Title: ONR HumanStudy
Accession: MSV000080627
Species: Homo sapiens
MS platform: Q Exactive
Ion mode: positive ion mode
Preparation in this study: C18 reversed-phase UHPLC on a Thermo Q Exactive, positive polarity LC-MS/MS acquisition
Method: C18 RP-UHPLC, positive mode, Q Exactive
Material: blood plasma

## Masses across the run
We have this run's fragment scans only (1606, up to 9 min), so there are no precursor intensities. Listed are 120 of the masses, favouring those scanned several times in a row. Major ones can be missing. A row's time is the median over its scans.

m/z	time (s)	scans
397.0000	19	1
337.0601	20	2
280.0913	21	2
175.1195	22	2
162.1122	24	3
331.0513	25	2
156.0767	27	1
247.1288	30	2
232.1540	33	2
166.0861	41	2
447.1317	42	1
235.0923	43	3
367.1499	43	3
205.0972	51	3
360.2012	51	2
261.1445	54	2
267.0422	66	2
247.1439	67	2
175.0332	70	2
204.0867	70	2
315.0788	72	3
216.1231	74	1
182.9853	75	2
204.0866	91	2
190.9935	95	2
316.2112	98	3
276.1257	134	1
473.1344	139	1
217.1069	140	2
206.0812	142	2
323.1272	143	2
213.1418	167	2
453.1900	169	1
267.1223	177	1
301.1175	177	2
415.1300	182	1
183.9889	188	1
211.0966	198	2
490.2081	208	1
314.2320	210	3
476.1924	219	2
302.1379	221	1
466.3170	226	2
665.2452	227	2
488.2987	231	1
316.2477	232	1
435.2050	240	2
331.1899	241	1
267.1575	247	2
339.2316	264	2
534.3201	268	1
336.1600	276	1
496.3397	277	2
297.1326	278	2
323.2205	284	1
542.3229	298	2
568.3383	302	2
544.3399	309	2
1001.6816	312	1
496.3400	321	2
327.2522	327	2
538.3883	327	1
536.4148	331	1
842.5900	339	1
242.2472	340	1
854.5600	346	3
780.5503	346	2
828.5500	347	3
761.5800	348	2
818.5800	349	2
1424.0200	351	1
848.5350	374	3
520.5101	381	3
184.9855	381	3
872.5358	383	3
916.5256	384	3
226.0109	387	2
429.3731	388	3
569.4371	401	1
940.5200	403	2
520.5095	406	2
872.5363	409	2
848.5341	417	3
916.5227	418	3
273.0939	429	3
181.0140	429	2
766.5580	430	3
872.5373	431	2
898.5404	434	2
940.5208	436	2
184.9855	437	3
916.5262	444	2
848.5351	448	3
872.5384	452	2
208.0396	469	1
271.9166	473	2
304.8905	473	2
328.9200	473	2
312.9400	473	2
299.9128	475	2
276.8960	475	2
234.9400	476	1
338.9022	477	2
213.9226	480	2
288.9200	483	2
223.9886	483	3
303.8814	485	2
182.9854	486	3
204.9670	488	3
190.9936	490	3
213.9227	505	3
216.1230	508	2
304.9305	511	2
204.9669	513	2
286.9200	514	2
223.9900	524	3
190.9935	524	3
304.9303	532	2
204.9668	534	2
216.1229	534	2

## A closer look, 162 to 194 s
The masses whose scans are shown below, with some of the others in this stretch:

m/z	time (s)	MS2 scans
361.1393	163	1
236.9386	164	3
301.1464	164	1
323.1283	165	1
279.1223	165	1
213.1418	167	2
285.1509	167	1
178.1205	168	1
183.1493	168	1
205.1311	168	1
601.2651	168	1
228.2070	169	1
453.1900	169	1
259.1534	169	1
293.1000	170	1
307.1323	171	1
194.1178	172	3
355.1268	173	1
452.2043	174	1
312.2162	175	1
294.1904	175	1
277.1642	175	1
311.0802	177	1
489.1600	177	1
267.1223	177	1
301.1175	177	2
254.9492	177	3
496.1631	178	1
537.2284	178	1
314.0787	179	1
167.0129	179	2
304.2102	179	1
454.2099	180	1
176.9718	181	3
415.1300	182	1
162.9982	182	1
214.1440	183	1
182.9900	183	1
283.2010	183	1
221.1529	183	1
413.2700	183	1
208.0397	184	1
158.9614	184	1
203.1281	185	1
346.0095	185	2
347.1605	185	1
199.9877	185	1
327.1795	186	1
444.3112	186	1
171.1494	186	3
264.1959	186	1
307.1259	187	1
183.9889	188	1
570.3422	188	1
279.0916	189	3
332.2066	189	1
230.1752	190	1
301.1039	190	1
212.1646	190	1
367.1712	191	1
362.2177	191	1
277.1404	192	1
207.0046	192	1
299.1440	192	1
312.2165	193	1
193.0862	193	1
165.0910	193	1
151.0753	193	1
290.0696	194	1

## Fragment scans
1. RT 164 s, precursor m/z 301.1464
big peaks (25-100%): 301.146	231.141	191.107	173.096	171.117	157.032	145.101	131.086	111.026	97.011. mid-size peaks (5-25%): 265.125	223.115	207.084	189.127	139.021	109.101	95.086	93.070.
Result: Mass differences fit 2 H2O to 265.125. By mass alone: 171.117 C13H15+, 145.101 C11H13+, 131.086 C10H11+, 109.101 C8H13+, 95.086 C7H11+, 93.070 C7H9+.

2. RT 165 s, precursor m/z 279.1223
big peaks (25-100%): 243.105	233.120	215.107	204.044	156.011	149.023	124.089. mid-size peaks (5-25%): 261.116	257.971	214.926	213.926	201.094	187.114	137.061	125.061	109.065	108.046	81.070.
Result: Mass differences fit CH2O2 + H2O to 215.107. By mass alone: 109.065 C7H9O+, 108.046 C6H6NO+, 81.070 C6H9+.

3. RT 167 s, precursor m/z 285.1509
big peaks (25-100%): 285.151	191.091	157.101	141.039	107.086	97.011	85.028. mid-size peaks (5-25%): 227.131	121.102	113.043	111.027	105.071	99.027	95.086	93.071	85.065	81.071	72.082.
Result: By mass alone: 107.086 C8H11+, 105.071 C8H9+, 95.086 C7H11+, 93.071 C7H9+, 85.065 C5H9O+, 85.028 C4H5O2+, 81.071 C6H9+, 72.082 C4H10N+.

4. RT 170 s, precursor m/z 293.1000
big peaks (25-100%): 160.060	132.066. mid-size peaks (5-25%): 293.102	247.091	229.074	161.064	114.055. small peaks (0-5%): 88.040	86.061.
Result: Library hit: EDTA; C10H16N2O8; [M+H]+; O=C(O)CN(CCN(CC(=O)O)CC(=O)O)CC(=O)O. Class: Organic acids and derivatives / Carboxylic acids and derivatives.
Peak assignments: m/z 86.061 C4H8NO+; m/z 88.040 C3H6NO2+; m/z 114.055 C5H8NO2+; m/z 132.066 C5H10NO3+; m/z 160.060 C6H10NO4+ (*CCN(CC(=O)O)CC(=O)O); m/z 247.091 C9H15N2O6+ (loss of CH2O2)

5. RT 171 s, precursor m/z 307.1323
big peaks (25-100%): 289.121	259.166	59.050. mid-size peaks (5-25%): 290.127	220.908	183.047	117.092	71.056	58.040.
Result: Ranked ion formulas (unconfirmed): C12H23N2O5S+ 0.53. Top candidate: [M+H]+ of C12H22N2O5S. If C12H23N2O5S+: fragments: 289.121 C12H21N2O4S+, 259.166 C12H23N2O4+, 183.047 C9H11O2S+, 117.092 C6H13O2+, 59.050 C3H7O+. Mass differences fit H2O to 289.121.

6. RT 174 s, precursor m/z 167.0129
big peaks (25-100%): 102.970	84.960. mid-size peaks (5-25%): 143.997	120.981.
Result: Likely inorganic or metal-containing ion. (p = 0.80)

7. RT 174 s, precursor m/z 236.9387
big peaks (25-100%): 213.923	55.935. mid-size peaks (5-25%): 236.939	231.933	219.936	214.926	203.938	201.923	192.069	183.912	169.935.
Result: Likely inorganic or metal-containing ion. (p = 0.80)

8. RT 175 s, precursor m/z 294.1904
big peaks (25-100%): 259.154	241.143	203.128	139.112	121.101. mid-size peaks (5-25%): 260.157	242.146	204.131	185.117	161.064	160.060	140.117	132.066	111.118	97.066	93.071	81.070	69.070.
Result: Likely the lipid MG 10:1;O2 (C13H24O6, [M+NH4]+). (p = 0.77).
Peak assignments: m/z 69.070 C5H9+; m/z 81.070 C6H9+; m/z 93.071 C7H9+; m/z 97.066 C6H9O+; m/z 111.118 C8H15+; m/z 121.101 C9H13+; m/z 139.112 C9H15O+; m/z 160.060 C6H10NO4+; m/z 185.117 C10H17O3+; m/z 203.128 C10H19O4+ (loss of C3H9NO2); m/z 241.143 C13H21O4+ (loss of 2 H2O + NH3); m/z 259.154 C13H23O5+ (loss of H2O + NH3)

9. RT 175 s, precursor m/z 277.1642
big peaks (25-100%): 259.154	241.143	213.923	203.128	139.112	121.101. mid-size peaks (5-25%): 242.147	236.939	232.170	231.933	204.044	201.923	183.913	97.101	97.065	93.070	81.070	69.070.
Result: Appears at about the same time as scan 8, and the two masses fit one molecule, C13H24O6, as [M+NH4]+ there and [M+H]+ here. So this ion is probably C13H25O6+.
Peak assignments: m/z 69.070 C5H9+; m/z 81.070 C6H9+; m/z 93.070 C7H9+; m/z 97.065 C6H9O+; m/z 97.101 C7H13+; m/z 121.101 C9H13+; m/z 139.112 C9H15O+; m/z 203.128 C10H19O4+ (loss of C3H6O2); m/z 241.143 C13H21O4+ (loss of 2 H2O); m/z 259.154 C13H23O5+ (loss of H2O)

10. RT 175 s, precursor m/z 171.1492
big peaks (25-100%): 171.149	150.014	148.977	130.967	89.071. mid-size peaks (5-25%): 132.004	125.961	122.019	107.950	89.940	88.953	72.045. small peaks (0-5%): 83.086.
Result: Ion formula probably C9H19N2O+. Much of the strong signal is not assigned to this ion.

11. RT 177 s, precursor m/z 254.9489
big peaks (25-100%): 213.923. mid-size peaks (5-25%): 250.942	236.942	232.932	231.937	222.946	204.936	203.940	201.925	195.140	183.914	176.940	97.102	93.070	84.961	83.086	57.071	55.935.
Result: Likely inorganic or metal-containing ion. (p = 0.80)

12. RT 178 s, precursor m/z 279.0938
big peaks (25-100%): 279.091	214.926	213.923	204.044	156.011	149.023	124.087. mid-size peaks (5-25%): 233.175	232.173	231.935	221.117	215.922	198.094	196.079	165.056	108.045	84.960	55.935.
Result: Ion formula probably C18H16OP+. The call may need more than this one scan. Much of the strong signal is not assigned to this ion.

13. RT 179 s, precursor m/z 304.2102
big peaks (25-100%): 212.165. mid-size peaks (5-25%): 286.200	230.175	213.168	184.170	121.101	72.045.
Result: Ion C15H30NO5+, likely [M+H]+ of C15H29NO5; structure open. (p = 1.00).
Peak assignments: m/z 72.045 C3H6NO+; m/z 121.101 C9H13+; m/z 184.170 C11H22NO+; m/z 212.165 C12H22NO2+ (loss of C3H8O3); m/z 230.175 C12H24NO3+ (loss of C3H6O2); m/z 286.200 C15H28NO4+ (loss of H2O)
Candidates for C15H29NO5 [M+H]+, with the chance of each: CN(C)C(=O)CCCCCCCCC(=O)OCC(O)CO (in silico) (21%); none of these (79%)

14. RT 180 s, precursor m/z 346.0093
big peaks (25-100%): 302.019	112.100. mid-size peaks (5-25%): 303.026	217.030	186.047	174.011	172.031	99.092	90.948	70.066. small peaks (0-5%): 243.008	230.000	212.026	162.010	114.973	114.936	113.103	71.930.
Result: Mass differences fit CO2 to 302.019. By mass alone: 99.092 C5H11N2+, 70.066 C4H8N+.

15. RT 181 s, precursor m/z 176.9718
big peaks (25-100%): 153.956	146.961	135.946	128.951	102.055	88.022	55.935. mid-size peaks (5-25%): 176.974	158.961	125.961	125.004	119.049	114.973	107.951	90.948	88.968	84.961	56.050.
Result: Likely inorganic or metal-containing ion. (p = 0.80)

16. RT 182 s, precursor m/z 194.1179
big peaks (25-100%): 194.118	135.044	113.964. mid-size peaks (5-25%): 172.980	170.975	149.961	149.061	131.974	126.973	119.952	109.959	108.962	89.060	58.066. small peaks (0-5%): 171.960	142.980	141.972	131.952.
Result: Ion formula probably C11H16NO2+.

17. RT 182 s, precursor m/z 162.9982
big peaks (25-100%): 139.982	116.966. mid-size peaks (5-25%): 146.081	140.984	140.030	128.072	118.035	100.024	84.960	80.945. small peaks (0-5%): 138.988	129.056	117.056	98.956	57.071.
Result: Likely inorganic or metal-containing ion. (p = 0.80)

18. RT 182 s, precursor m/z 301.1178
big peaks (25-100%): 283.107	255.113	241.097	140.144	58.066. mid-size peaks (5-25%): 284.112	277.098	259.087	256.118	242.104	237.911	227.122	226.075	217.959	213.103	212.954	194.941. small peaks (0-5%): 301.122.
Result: Ion C16H17N2O4+, likely [M+H]+ of C16H16N2O4; structure open. (p = 0.94).
Peak assignments: m/z 58.066 C3H8N+; m/z 213.103 C13H13N2O+ (loss of C3H4O3); m/z 241.097 C14H13N2O2+ (loss of C2H4O2); m/z 242.104 C14H14N2O2+•; m/z 255.113 C15H15N2O2+ (loss of CH2O2); m/z 283.107 C16H15N2O3+ (loss of H2O)

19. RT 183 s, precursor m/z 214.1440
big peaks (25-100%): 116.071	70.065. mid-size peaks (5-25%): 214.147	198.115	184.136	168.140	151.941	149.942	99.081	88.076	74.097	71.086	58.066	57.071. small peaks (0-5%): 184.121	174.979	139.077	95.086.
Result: Ion C11H20NO3+, likely [M+H]+ of C11H19NO3; structure open. (p = 0.90). Class: Carboxylic acids and derivatives.
Peak assignments: m/z 57.071 C4H9+; m/z 58.066 C3H8N+; m/z 70.065 C4H8N+; m/z 71.086 C5H11+; m/z 74.097 C4H12N+; m/z 88.076 C4H10NO+; m/z 95.086 C7H11+; m/z 99.081 C6H11O+; m/z 116.071 C5H10NO2+ (loss of C6H10O)
Candidates for C11H19NO3 [M+H]+, with the chance of each: 1-(4-methylpentanoyl)pyrrolidine-2-carboxylic acid, CC(C)CCC(=O)N1CCCC1C(=O)O (in silico) (11%); 1-hexanoylpyrrolidine-2-carboxylic acid, CCCCCC(=O)N1CCCC1C(=O)O (8%); none of these (81%)

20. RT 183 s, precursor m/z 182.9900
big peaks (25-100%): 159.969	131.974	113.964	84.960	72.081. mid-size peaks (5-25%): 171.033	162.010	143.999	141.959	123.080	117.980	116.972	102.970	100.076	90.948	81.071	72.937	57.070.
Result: Likely inorganic or metal-containing ion. (p = 0.80)

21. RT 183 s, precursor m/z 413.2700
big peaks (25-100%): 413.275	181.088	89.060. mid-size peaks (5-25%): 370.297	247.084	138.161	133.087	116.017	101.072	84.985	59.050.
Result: By mass alone: 89.060 C4H9O2+, 59.050 C3H7O+.

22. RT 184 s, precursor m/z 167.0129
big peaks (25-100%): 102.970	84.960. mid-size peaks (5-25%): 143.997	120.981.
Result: Likely inorganic or metal-containing ion. (p = 0.80)

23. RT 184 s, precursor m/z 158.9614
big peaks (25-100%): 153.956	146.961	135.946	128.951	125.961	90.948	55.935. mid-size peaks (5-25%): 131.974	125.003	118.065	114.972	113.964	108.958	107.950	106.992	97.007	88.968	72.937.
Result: Likely salt cluster ion. (p = 0.80)

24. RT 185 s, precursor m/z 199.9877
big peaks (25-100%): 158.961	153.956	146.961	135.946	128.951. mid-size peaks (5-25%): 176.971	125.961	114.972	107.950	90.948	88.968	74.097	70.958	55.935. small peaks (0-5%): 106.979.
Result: Likely inorganic or metal-containing ion. (p = 0.80)

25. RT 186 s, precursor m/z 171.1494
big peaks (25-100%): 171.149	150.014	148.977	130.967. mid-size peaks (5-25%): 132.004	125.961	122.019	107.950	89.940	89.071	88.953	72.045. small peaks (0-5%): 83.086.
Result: Ion formula probably C9H19N2O+. Much of the strong signal is not assigned to this ion.

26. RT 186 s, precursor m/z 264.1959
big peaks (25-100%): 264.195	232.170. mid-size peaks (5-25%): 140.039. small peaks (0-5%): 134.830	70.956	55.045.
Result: Ion C16H26NO2+, likely [M+H]+ of C16H25NO2; structure open. (p = 0.82).
Peak assignments: m/z 232.170 C15H22NO+ (loss of CH4O); m/z 264.195 precursor

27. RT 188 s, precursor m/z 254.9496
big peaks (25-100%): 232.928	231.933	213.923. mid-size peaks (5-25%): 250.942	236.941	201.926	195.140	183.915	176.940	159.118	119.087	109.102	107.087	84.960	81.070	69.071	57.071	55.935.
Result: Likely inorganic or metal-containing ion. (p = 0.80)

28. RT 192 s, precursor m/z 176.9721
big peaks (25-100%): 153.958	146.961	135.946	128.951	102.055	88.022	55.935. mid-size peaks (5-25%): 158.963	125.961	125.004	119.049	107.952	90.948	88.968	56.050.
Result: Likely inorganic or metal-containing ion. (p = 0.80)

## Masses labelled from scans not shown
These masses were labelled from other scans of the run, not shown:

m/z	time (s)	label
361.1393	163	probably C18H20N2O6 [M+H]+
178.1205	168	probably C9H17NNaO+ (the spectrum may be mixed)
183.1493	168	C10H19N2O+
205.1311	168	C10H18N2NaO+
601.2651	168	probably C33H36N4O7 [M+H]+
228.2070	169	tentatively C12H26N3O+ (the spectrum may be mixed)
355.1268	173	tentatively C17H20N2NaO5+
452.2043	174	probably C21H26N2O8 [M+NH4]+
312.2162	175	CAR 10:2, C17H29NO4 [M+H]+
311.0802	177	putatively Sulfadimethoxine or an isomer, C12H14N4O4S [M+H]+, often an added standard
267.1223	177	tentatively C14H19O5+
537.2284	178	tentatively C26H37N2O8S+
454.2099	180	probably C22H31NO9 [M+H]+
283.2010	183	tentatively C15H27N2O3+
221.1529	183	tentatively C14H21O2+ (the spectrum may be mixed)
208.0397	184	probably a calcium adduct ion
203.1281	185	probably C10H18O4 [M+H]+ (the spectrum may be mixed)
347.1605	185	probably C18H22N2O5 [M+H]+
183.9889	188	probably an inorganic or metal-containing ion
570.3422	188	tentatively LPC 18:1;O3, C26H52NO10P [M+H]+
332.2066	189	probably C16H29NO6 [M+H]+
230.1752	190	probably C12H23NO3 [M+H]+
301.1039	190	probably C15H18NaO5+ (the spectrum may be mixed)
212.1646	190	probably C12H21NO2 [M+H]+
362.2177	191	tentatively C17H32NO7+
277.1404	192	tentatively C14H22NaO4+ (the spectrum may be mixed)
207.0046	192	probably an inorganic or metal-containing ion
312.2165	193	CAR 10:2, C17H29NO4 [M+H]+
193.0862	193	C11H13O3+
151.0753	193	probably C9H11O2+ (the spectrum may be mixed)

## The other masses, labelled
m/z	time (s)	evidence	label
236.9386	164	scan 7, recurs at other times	probably an inorganic or metal-containing ion (perhaps background, or a peak's tail)
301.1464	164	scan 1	no label
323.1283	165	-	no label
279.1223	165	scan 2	no label
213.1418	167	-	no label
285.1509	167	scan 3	no label
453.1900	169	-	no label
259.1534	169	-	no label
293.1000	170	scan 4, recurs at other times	putatively EDTA, C10H16N2O8 [M+H]+, usually a lab contaminant (perhaps background, or a peak's tail)
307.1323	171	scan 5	no label
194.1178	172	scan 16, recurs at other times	tentatively C11H16NO2+ (perhaps background, or a peak's tail)
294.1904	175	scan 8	likely MG 10:1;O2, C13H24O6 [M+NH4]+
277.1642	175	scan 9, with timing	probably [M+H]+ of the molecule that gives 294.1904 (likely MG 10:1;O2)
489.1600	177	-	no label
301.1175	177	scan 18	probably C16H16N2O4 [M+H]+
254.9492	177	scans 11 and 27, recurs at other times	probably an inorganic or metal-containing ion (perhaps background, or a peak's tail)
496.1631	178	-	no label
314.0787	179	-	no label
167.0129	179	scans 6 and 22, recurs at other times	probably an inorganic or metal-containing ion (perhaps background, or a peak's tail)
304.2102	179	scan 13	probably C15H29NO5 [M+H]+
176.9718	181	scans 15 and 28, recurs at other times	probably an inorganic or metal-containing ion (perhaps background, or a peak's tail)
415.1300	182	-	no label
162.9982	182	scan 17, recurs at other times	probably an inorganic or metal-containing ion (perhaps background, or a peak's tail)
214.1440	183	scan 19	probably C11H19NO3 [M+H]+
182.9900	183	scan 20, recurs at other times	probably an inorganic or metal-containing ion (perhaps background, or a peak's tail)
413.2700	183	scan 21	no label
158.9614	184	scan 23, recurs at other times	probably a salt cluster ion (perhaps background, or a peak's tail)
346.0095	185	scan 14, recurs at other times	no label (perhaps background, or a peak's tail)
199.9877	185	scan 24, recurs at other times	probably an inorganic or metal-containing ion (perhaps background, or a peak's tail)
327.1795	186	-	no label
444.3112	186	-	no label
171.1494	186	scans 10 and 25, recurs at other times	tentatively C9H19N2O+ (the spectrum may be mixed) (perhaps background, or a peak's tail)
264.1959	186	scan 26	probably C16H25NO2 [M+H]+
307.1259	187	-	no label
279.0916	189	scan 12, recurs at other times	tentatively C18H16OP+ (the spectrum may be mixed) (perhaps background, or a peak's tail)
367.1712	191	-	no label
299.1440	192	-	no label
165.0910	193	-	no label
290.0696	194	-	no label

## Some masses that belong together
- At 175 s, 2 masses probably come from one molecule, likely MG 10:1;O2 (C13H24O6): 294.1904 [M+NH4]+ and 277.1642 [M+H]+.